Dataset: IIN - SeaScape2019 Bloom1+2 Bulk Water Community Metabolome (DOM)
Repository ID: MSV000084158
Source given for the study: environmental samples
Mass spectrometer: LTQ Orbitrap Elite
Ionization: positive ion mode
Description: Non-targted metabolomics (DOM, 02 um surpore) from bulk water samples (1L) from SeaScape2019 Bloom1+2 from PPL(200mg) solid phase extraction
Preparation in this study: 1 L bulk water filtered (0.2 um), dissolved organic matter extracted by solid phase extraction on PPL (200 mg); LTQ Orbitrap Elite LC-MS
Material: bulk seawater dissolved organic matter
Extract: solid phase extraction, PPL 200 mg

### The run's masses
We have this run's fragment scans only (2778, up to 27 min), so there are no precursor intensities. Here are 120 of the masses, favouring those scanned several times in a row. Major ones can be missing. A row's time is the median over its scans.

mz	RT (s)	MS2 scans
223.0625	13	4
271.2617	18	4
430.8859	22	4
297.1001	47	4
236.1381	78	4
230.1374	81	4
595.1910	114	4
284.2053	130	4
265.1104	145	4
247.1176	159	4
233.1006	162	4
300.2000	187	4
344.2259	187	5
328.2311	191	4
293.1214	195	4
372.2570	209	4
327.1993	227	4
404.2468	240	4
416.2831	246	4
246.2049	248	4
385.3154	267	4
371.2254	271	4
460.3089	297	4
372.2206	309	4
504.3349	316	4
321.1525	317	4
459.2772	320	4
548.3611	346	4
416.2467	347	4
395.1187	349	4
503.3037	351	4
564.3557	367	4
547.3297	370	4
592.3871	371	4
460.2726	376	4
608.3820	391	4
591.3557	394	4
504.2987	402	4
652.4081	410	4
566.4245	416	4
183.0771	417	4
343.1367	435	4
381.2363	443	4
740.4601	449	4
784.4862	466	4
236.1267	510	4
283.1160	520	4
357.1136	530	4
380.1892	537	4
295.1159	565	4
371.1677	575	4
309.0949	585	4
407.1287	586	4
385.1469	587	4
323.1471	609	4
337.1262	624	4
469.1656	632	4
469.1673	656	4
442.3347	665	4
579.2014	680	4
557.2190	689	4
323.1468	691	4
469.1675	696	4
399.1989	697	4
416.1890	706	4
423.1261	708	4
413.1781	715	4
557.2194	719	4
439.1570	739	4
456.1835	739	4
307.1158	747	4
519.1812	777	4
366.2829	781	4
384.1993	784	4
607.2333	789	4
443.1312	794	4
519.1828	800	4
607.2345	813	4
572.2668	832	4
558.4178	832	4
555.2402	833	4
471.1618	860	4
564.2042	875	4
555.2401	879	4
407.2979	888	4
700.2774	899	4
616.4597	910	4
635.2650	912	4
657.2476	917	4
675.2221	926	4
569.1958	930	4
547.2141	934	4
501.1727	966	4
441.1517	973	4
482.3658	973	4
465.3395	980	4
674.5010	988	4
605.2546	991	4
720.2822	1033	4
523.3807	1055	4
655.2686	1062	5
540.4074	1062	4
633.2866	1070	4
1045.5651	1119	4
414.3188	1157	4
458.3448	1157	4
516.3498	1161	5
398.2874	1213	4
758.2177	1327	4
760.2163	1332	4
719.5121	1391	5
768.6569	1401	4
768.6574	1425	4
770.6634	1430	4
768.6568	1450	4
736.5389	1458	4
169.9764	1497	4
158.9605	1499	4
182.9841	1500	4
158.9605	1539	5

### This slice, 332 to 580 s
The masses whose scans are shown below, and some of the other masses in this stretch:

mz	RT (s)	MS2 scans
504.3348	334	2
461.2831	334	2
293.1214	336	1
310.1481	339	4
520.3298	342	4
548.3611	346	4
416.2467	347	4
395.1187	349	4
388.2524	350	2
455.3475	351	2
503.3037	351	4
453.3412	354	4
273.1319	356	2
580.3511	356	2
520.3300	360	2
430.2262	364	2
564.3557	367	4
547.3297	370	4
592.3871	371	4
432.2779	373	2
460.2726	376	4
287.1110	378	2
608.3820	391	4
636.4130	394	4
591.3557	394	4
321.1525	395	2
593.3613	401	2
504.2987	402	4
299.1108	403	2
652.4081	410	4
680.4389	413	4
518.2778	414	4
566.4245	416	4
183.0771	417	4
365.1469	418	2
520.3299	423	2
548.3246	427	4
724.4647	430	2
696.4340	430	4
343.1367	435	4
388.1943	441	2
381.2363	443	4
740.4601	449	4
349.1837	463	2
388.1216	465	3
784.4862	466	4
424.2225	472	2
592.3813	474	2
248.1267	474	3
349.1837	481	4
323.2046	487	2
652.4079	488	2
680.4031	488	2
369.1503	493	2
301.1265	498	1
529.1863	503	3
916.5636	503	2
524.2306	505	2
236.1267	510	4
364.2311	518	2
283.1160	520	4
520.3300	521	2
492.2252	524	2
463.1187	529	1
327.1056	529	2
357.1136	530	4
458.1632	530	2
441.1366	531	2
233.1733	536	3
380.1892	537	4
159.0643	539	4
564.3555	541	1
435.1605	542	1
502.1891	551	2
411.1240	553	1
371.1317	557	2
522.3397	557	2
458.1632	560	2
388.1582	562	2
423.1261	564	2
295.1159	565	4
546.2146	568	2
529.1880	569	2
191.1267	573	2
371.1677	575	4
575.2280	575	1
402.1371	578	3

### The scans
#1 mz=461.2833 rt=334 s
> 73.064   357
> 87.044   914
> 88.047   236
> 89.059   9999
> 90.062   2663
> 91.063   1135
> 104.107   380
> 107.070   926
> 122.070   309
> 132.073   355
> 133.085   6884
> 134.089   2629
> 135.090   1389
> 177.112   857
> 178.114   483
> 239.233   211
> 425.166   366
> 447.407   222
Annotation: Small ions: 133.085 C6H13O3+, 107.070 C4H11O3+, 89.059 C4H9O2+, 87.044 C4H7O2+. Tentative formulas, best first: C22H41N2O8+, score 0.34.

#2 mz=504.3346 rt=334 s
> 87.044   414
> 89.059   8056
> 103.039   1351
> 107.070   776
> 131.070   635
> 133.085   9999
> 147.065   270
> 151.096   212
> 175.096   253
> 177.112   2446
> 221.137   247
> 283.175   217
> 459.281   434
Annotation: [M+NH4]+ of C22H46O11; best candidate, uncertain: CCOCCOCCOCCOCCOCCOCCOCCOCCOCCOCCO. Estimated probability 0.63. Likely class: Organooxygen compounds.
Structure candidates for C22H46O11 [M+NH4]+, most likely first: CCOCCOCCOCCOCCOCCOCCOCCOCCOCCOCCO: 0.63; OCCOCCOCCOCCOCCCCOCCOCCOCCOCCOCCO: 0.03; none of these: 0.34
Peak assignments: 87.044: C4H7O2+; 89.059: C4H9O2+; 103.039: C4H7O3+; 107.070: C4H11O3+; 131.070: C6H11O3+; 133.085: C6H13O3+; 177.112: C8H17O4+

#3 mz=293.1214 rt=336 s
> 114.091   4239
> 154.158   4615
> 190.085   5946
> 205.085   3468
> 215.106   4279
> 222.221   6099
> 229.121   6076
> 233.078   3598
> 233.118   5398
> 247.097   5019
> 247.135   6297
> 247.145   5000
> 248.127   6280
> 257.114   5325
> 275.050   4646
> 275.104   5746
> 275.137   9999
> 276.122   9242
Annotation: Best ion formula, uncertain: C12H21O8+. This ion alone may not settle the call.

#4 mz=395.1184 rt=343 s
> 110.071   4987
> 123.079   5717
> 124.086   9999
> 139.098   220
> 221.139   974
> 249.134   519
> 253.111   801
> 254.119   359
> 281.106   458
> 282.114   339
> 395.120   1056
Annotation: Small ions: 124.086 C6H10N3+, 110.071 C5H8N3+. Tentative formulas, best first: C17H23N4O3S2+, score 0.43.

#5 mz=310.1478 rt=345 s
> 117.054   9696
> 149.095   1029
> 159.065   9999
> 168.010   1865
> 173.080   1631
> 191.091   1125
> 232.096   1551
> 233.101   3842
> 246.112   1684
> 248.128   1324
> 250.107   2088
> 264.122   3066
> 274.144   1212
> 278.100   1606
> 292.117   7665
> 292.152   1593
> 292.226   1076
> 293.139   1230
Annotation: Likely formula C12H20O8 ([M+NH4]+, ion C12H24NO8+). Estimated probability 0.96.
Structure candidates for C12H20O8 [M+NH4]+, most likely first: [3-(2,3-diacetyloxypropoxy)-2-hydroxypropyl] acetate, CC(=O)OCC(O)COCC(COC(C)=O)OC(C)=O: 0.15; CC(=O)OCC(COCC(CO)OC(C)=O)OC(C)=O: 0.09; none of these: 0.76
Peak assignments: 117.054: C5H9O3+; 149.095: C10H13O+; 159.065: C7H11O4+; 173.080: C8H13O4+; 191.091: C8H15O5+; 233.101: C10H17O6+ (loss of C2H7NO2)

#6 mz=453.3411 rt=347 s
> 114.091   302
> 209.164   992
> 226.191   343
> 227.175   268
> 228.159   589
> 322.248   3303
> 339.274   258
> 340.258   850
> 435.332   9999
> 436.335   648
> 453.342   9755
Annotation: [M+H]+ of C24H44N4O4; best candidate, uncertain: O=C1CCCCCNC(=O)CCCCCNC(=O)CCCCCNC(=O)CCCCCN1. Estimated probability 0.65. Likely class: Lactams.
Structure candidates for C24H44N4O4 [M+H]+, most likely first: O=C1CCCCCNC(=O)CCCCCNC(=O)CCCCCNC(=O)CCCCCN1: 0.65; none of these: 0.35
Peak assignments: 209.164: C12H21N2O+; 228.159: C12H22NO3+; 322.248: C18H32N3O2+; 340.258: C18H34N3O3+; 435.332: C24H43N4O3+ (loss of H2O); 453.342: C24H45N4O4+ precursor

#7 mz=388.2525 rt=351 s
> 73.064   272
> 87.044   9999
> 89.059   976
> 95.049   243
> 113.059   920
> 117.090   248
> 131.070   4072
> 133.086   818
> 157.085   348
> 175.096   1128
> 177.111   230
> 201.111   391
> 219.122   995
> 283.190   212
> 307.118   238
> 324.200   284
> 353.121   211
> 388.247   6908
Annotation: Small ions: 133.086 C6H13O3+, 131.070 C6H11O3+, 113.059 C6H9O2+, 89.059 C4H9O2+, 87.044 C4H7O2+.

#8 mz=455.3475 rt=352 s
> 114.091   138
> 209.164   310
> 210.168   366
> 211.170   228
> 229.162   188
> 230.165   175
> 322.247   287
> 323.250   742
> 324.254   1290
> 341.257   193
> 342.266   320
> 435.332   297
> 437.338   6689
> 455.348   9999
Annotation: Best ion formula, uncertain: C24H45N4O4+. The selected precursor is its M+2 isotope peak.

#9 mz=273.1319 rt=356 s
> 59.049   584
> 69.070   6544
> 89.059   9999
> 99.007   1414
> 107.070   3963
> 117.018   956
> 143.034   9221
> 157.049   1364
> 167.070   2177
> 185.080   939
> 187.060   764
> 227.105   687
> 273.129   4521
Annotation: Best ion formula, uncertain: C13H21O6+. Estimated probability 0.53.
Peak assignments: 59.049: C3H7O+; 69.070: C5H9+; 89.059: C4H9O2+; 99.007: C4H3O3+; 107.070: C4H11O3+; 117.018: C4H5O4+; 143.034: C6H7O4+; 157.049: C7H9O4+; 167.070: C9H11O3+; 185.080: C9H13O4+ (loss of C4H8O2); 187.060: C8H11O5+ (loss of C5H10O)

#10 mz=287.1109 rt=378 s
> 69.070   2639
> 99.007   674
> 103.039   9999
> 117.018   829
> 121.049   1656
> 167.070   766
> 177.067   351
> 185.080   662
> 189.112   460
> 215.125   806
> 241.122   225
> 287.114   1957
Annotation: Formula only (level 4): C13H18O7, [M+H]+.
Peak assignments: 69.070: C5H9+; 99.007: C4H3O3+; 103.039: C4H7O3+; 117.018: C4H5O4+; 121.049: C4H9O4+; 167.070: C9H11O3+; 185.080: C9H13O4+; 189.112: C9H17O4+ (loss of C4H2O3); 287.114: C13H19O7+ precursor

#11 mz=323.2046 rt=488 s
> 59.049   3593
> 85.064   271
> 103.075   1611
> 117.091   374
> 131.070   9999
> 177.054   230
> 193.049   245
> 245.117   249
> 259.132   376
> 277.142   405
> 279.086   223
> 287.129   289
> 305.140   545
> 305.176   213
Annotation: Likely formula C15H30O7 ([M+H]+, ion C15H31O7+). Estimated probability 0.94.
Structure candidates for C15H30O7 [M+H]+, most likely first: CC(O)COC(C)COC(C)COC(C)COC(C)C(=O)O (in silico): 0.16; CC(O)COC(C)COC(C)COC(C)COCCC(=O)O: 0.03; none of these: 0.81
Peak assignments: 59.049: C3H7O+; 103.075: C5H11O2+; 131.070: C6H11O3+

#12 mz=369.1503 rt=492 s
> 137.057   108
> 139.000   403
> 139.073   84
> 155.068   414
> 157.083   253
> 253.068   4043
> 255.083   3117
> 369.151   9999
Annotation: Likely formula C16H26O8 ([M+Na]+, ion C16H26NaO8+). Estimated probability 0.99.
Peak assignments: 139.000: C4H4NaO4+; 155.068: C6H12NaO3+; 157.083: C6H14NaO3+; 253.068: C10H14NaO6+; 255.083: C10H16NaO6+; 369.151: C16H26NaO8+ precursor

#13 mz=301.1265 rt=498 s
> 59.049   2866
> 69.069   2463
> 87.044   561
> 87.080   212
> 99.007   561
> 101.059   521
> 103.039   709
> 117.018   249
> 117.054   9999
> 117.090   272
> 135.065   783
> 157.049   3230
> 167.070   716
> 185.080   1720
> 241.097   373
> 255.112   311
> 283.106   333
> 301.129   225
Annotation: The ion is C14H21O7+. Estimated probability 0.93.
Peak assignments: 59.049: C3H7O+; 69.069: C5H9+; 87.044: C4H7O2+; 99.007: C4H3O3+; 101.059: C5H9O2+; 103.039: C4H7O3+; 117.054: C5H9O3+; 135.065: C5H11O4+; 157.049: C7H9O4+; 167.070: C9H11O3+; 185.080: C9H13O4+; 301.129: C14H21O7+ precursor

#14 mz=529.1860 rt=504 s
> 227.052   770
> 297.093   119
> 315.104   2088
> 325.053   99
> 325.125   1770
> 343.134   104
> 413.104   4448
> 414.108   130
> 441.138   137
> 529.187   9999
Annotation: Likely formula C22H34O13 ([M+Na]+, ion C22H34NaO13+). Estimated probability 0.97.
Peak assignments: 227.052: C8H12NaO6+; 315.104: C12H20NaO8+; 325.125: C14H22NaO7+; 413.104: C16H22NaO11+; 529.187: C22H34NaO13+ precursor

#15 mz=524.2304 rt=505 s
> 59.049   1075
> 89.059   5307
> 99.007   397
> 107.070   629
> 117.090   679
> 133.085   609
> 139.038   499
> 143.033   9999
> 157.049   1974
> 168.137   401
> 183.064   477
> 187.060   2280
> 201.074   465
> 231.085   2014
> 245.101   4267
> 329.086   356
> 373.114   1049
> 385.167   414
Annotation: Comes out with scan 14, and together they fit one molecule, C22H34O13, as [M+Na]+ there and [M+NH4]+ here. So this ion is probably C22H38NO13+.
Peak assignments: 59.049: C3H7O+; 89.059: C4H9O2+; 107.070: C4H11O3+; 117.090: C6H13O2+; 133.085: C6H13O3+; 139.038: C7H7O3+; 143.033: C6H7O4+; 157.049: C7H9O4+; 168.137: C10H18NO+; 183.064: C9H11O4+; 187.060: C8H11O5+; 231.085: C10H15O6+; 245.101: C11H17O6+; 385.167: C15H29O11+

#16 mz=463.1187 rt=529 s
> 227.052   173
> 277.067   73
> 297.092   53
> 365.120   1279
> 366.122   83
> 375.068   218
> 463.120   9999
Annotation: Likely formula C20H24O11 ([M+Na]+, ion C20H24NaO11+). Estimated probability 0.96.
Structure candidates for C20H24O11 [M+Na]+, most likely first: O=C(O)C=CC(=O)OCCOCCOC(=O)c1ccccc1C(=O)OCCOCCO (in silico): 0.13; none of these: 0.87
Peak assignments: 227.052: C8H12NaO6+; 277.067: C12H14NaO6+; 365.120: C16H22NaO8+ (loss of C4H2O3); 375.068: C16H16NaO9+ (loss of C4H8O2); 463.120: C20H24NaO11+ precursor

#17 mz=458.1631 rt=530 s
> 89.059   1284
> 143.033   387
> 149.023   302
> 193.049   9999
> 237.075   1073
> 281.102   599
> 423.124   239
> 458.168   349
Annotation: Comes out with scan 16, and together they fit one molecule, C20H24O11, as [M+Na]+ there and [M+NH4]+ here. That would make the ion C20H28NO11+.
Peak assignments: 89.059: C4H9O2+; 193.049: C10H9O4+; 237.075: C12H13O5+; 281.102: C14H17O6+; 458.168: C20H28NO11+ precursor

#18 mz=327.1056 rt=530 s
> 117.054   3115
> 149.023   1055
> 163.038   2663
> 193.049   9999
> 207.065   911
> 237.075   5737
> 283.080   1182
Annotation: Likely formula C15H18O8 ([M+H]+, ion C15H19O8+). Estimated probability 0.87.
Peak assignments: 117.054: C5H9O3+; 149.023: C8H5O3+; 163.038: C9H7O3+; 193.049: C10H9O4+; 207.065: C11H11O4+; 237.075: C12H13O5+ (loss of C3H6O3); 283.080: C13H15O7+ (loss of C2H4O)

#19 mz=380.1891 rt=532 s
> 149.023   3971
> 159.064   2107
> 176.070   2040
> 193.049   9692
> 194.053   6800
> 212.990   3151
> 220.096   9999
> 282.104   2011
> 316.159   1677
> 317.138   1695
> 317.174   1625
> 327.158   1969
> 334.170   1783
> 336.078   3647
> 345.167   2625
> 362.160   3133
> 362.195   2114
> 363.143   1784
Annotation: The ion is C16H30NO9+. This ion alone may not settle the call.

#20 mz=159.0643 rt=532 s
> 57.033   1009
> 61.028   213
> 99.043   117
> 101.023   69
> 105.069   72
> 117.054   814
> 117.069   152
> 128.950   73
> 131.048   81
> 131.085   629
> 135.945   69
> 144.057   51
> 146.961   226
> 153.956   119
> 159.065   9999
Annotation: Best ion formula, uncertain: C7H11O4+. Estimated probability 0.77.
Structure candidates, most likely first: Glyceryl diacetate, CC(=O)OCC(CO)OC(C)=O as [M+H-H2O]+: 0.07; 2-acetyloxyprop-1-enyl acetate, CC(=O)OC=C(C)OC(C)=O as [M+H]+: 0.05; (3-acetyloxy-2-hydroxypropyl) acetate, CC(=O)OCC(O)COC(C)=O as [M+H-H2O]+: 0.04; none of these: 0.84
Peak assignments: 57.033: C3H5O+; 61.028: C2H5O2+ (loss of C5H6O2); 99.043: C5H7O2+ (loss of C2H4O2); 101.023: C4H5O3+ (loss of C3H6O); 117.054: C5H9O3+ (loss of C2H2O); 159.065: C7H11O4+ precursor

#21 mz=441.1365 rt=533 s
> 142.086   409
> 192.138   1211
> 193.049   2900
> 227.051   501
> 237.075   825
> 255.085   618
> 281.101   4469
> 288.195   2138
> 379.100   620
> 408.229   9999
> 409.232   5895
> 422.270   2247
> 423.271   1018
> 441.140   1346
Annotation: Comes out with scan 16, and the two masses fit one molecule, C20H24O11, as [M+Na]+ there and [M+H]+ here. The ion is then C20H25O11+.

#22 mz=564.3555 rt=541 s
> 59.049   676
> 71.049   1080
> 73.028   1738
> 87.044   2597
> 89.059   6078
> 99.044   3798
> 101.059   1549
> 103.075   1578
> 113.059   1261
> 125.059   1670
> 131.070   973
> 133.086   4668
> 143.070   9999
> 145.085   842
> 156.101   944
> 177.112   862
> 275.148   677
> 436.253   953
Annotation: Likely formula C24H50O13 ([M+NH4]+, ion C24H54NO13+). Estimated probability 0.94. Likely class: Organooxygen compounds.
Structure candidates for C24H50O13 [M+NH4]+, most likely first: dodecaethylene glycol, OCCOCCOCCOCCOCCOCCOCCOCCOCCOCCOCCOCCO: 0.20; none of these: 0.80
Peak assignments: 59.049: C3H7O+; 71.049: C4H7O+; 73.028: C3H5O2+; 87.044: C4H7O2+; 89.059: C4H9O2+; 99.044: C5H7O2+; 101.059: C5H9O2+; 103.075: C5H11O2+; 113.059: C6H9O2+; 125.059: C7H9O2+; 131.070: C6H11O3+; 133.086: C6H13O3+; 143.070: C7H11O3+; 145.085: C7H13O3+; 156.101: C8H14NO2+; 177.112: C8H17O4+; 275.148: C13H23O6+

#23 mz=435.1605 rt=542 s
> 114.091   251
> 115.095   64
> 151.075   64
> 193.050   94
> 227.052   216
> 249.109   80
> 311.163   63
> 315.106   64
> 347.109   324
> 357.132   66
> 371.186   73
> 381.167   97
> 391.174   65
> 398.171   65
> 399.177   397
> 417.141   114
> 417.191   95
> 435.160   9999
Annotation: Small ions: 151.075 C9H11O2+, 114.091 C6H12NO+.

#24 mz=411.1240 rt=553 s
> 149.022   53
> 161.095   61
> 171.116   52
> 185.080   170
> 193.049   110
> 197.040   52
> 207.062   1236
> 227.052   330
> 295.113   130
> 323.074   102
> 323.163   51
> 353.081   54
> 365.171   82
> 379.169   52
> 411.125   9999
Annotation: Likely formula C17H24O10 ([M+Na]+, ion C17H24NaO10+). Estimated probability 0.95.
Peak assignments: 149.022: C8H5O3+; 161.095: C11H13O+; 171.116: C13H15+; 185.080: C9H13O4+; 193.049: C10H9O4+; 197.040: C7H10NaO5+; 207.062: C9H12NaO4+; 227.052: C8H12NaO6+; 295.113: C13H20NaO6+; 411.125: C17H24NaO10+ precursor

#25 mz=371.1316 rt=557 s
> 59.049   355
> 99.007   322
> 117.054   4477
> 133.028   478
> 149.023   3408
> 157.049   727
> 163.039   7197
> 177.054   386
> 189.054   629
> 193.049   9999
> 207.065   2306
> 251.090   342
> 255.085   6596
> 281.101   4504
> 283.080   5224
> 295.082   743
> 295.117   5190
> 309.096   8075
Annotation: Likely formula C17H22O9 ([M+H]+, ion C17H23O9+). Estimated probability 0.92. Likely class: Benzene and substituted derivatives.
Peak assignments: 117.054: C5H9O3+; 133.028: C8H5O2+; 149.023: C8H5O3+; 157.049: C7H9O4+; 163.039: C9H7O3+; 189.054: C11H9O3+; 193.049: C10H9O4+; 207.065: C11H11O4+; 255.085: C12H15O6+; 281.101: C14H17O6+ (loss of C3H6O3); 283.080: C13H15O7+ (loss of C4H8O2); 295.117: C15H19O6+ (loss of C2H4O3); 309.096: C15H17O7+ (loss of C2H6O2)

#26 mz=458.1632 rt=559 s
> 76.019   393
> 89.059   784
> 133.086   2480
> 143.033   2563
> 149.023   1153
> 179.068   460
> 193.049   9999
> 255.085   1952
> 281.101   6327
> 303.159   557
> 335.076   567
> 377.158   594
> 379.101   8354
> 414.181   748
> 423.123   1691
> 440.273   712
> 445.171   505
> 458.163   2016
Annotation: Likely formula C20H24O11 ([M+NH4]+, ion C20H28NO11+). Estimated probability 0.97.
Peak assignments: 89.059: C4H9O2+; 133.086: C6H13O3+; 143.033: C6H7O4+; 149.023: C8H5O3+; 193.049: C10H9O4+; 255.085: C12H15O6+; 281.101: C14H17O6+; 303.159: C18H23O4+; 379.101: C18H19O9+; 458.163: C20H28NO11+ precursor

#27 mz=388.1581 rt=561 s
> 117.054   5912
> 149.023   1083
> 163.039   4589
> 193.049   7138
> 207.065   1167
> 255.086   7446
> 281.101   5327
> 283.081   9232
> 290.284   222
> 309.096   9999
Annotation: Elutes with scan 25, and together they fit one molecule, C17H22O9, as [M+H]+ there and [M+NH4]+ here. That would make the ion C17H26NO9+.
Peak assignments: 117.054: C5H9O3+; 149.023: C8H5O3+; 163.039: C9H7O3+; 193.049: C10H9O4+; 207.065: C11H11O4+; 255.086: C12H15O6+; 281.101: C14H17O6+; 283.081: C13H15O7+; 309.096: C15H17O7+

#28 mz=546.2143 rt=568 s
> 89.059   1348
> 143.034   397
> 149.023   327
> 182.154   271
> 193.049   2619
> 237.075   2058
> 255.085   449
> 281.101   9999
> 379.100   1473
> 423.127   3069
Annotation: Likely formula C24H32O13 ([M+NH4]+, ion C24H36NO13+). Estimated probability 0.93.
Peak assignments: 89.059: C4H9O2+; 193.049: C10H9O4+; 237.075: C12H13O5+; 255.085: C12H15O6+; 281.101: C14H17O6+

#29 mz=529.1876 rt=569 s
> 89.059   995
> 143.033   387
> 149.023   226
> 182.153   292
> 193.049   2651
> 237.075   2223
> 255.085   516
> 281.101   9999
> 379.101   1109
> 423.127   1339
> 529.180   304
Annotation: Appears at about the same time as scan 28, and together they fit one molecule, C24H32O13, as [M+NH4]+ there and [M+H]+ here. That would make the ion C24H33O13+.
Peak assignments: 89.059: C4H9O2+; 193.049: C10H9O4+; 237.075: C12H13O5+; 255.085: C12H15O6+; 281.101: C14H17O6+; 379.101: C18H19O9+; 423.127: C20H23O10+

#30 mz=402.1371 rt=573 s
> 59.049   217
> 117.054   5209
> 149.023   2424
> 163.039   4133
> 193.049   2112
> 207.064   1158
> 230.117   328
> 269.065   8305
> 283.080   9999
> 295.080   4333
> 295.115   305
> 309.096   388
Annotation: Likely formula C17H20O10 ([M+NH4]+, ion C17H24NO10+). Estimated probability 0.99.
Peak assignments: 117.054: C5H9O3+; 149.023: C8H5O3+; 163.039: C9H7O3+; 193.049: C10H9O4+; 207.064: C11H11O4+; 269.065: C12H13O7+; 283.080: C13H15O7+; 295.080: C14H15O7+

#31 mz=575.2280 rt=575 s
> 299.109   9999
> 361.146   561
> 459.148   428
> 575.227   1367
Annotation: The ion is C24H40NaO14+. Estimated probability 0.92.
Peak assignments: 299.109: C12H20NaO7+; 361.146: C14H26NaO9+; 575.227: C24H40NaO14+ precursor

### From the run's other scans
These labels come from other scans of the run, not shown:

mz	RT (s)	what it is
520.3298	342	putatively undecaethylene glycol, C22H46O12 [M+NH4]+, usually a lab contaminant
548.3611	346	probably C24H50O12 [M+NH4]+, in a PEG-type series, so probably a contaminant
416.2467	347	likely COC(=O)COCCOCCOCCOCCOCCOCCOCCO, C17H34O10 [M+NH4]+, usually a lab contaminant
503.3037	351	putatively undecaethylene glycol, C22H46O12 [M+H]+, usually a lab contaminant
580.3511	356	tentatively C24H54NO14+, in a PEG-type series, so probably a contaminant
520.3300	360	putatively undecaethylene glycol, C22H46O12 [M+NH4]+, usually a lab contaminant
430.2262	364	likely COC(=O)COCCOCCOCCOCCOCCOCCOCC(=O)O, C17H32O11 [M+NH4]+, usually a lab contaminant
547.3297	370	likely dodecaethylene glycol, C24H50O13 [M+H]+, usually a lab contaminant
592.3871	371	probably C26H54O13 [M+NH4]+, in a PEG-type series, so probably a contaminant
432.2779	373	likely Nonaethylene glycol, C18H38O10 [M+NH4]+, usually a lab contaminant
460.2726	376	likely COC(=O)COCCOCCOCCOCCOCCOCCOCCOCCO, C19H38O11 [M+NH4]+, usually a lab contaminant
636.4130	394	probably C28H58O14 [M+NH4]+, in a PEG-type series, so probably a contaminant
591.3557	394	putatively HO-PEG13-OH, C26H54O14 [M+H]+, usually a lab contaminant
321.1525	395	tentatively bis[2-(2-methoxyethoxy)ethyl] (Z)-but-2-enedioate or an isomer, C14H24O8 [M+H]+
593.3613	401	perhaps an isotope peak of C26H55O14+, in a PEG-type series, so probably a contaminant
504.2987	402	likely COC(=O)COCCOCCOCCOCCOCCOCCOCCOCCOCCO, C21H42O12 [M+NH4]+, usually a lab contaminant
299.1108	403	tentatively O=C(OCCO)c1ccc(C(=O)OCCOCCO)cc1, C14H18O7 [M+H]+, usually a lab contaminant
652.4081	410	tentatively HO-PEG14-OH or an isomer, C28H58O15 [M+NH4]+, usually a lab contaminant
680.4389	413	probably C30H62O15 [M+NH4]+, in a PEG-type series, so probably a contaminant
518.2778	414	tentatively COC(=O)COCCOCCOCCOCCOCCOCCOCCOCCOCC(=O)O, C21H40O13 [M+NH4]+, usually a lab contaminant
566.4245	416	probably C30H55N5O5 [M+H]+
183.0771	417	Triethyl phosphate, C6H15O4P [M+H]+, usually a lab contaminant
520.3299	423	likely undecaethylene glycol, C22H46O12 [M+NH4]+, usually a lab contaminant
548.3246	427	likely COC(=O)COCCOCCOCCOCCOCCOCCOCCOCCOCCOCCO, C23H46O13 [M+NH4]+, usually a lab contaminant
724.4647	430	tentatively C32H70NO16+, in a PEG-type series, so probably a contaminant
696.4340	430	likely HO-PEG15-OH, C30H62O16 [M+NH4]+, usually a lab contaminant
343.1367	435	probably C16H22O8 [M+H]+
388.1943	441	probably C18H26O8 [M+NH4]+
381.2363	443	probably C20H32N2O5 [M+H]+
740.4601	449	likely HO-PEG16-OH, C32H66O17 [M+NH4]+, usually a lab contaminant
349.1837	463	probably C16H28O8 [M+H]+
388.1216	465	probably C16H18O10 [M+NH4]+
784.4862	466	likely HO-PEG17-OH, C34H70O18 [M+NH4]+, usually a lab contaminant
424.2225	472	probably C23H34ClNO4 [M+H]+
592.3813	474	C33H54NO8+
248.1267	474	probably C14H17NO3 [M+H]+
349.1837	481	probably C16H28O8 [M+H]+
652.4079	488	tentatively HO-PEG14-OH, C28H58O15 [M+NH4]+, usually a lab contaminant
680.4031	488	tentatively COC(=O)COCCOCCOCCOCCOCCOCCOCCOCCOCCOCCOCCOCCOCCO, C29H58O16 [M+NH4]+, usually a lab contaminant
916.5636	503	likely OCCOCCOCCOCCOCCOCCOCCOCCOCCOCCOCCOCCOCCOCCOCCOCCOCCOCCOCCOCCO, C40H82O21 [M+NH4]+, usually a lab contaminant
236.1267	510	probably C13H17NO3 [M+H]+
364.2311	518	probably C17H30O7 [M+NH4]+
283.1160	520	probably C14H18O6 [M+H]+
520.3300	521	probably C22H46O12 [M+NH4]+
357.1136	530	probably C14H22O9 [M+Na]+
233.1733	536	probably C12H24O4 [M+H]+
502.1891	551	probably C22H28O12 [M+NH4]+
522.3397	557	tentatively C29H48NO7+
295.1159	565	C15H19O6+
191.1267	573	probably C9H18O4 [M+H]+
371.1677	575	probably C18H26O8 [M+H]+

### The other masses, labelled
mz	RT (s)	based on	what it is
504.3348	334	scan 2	tentatively CCOCCOCCOCCOCCOCCOCCOCCOCCOCCOCCO, C22H46O11 [M+NH4]+, usually a lab contaminant
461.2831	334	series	probably an ethoxylated polymer, one of a series 44.026 Da apart in neutral mass
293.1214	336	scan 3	tentatively C12H21O8+
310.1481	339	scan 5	probably C12H20O8 [M+NH4]+
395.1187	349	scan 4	unknown
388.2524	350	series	probably an ethoxylated polymer, one of a series 44.026 Da apart in neutral mass
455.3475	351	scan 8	perhaps an isotope peak of C24H45N4O4+
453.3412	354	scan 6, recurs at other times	tentatively O=C1CCCCCNC(=O)CCCCCNC(=O)CCCCCNC(=O)CCCCCN1, C24H44N4O4 [M+H]+, usually a lab contaminant (perhaps background, or a peak's tail)
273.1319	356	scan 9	tentatively C13H21O6+
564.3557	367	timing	probably [M+NH4]+ of the molecule that gives 547.3297 (likely dodecaethylene glycol), usually a lab contaminant
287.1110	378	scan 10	probably C13H18O7 [M+H]+
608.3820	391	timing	probably [M+NH4]+ of the molecule that gives 591.3557 (putatively HO-PEG13-OH), usually a lab contaminant
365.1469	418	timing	probably [2M+H]+ of the molecule that gives 183.0771 (Triethyl phosphate), usually a lab contaminant
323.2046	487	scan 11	probably C15H30O7 [M+H]+
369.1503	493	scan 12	probably C16H26O8 [M+Na]+
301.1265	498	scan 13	C14H21O7+
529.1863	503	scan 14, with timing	probably [M+Na]+ of the molecule that gives 524.2306 (C22H34O13)
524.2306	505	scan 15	probably C22H34O13 [M+NH4]+
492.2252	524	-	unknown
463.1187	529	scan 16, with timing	probably [M+Na]+ of the molecule that gives 458.1632 (C20H24O11)
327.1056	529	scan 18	probably C15H18O8 [M+H]+
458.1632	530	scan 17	probably C20H24O11 [M+NH4]+
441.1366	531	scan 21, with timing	probably [M+H]+ of the molecule that gives 458.1632 (C20H24O11)
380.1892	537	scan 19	probably C16H30NO9+
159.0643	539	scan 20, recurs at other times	tentatively C7H11O4+ (perhaps background, or a peak's tail)
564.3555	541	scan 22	probably C24H50O13 [M+NH4]+
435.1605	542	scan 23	unknown
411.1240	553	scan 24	probably C17H24O10 [M+Na]+
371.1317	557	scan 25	probably C17H22O9 [M+H]+
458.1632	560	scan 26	probably C20H24O11 [M+NH4]+
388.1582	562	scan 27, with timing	probably [M+NH4]+ of the molecule that gives 371.1317 (C17H22O9)
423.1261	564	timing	probably [M+H-H2O]+ of the molecule that gives 458.1632 (C20H24O11)
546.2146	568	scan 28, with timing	probably [M+NH4]+ of the molecule that gives 529.1880 (C24H32O13)
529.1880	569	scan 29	probably C24H32O13 [M+H]+
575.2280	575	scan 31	C24H40NaO14+
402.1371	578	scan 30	probably C17H20O10 [M+NH4]+

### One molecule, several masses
- At 370 s, 2 masses probably come from one molecule, likely dodecaethylene glycol (C24H50O13), usually a lab contaminant: 547.3297 [M+H]+ and 564.3557 [M+NH4]+.
- At 394 s, 2 masses probably come from one molecule, putatively HO-PEG13-OH (C26H54O14), usually a lab contaminant: 591.3557 [M+H]+ and 608.3820 [M+NH4]+.
- At 417 s, 2 masses probably come from one molecule, Triethyl phosphate (C6H15O4P), usually a lab contaminant: 183.0771 [M+H]+ and 365.1469 [2M+H]+.
- At 505 s, 2 masses probably come from one molecule, C22H34O13: 524.2306 [M+NH4]+ and 529.1863 [M+Na]+.
- At 530 s, 3 masses probably come from one molecule, C20H24O11: 458.1632 [M+NH4]+, 441.1366 [M+H]+ and 463.1187 [M+Na]+.
- At 557 s, 2 masses probably come from one molecule, C17H22O9: 371.1317 [M+H]+ and 388.1582 [M+NH4]+.
- At 560 s, 2 masses probably come from one molecule, C20H24O11: 458.1632 [M+NH4]+ and 423.1261 [M+H-H2O]+.
- At 569 s, 2 masses probably come from one molecule, C24H32O13: 529.1880 [M+H]+ and 546.2146 [M+NH4]+.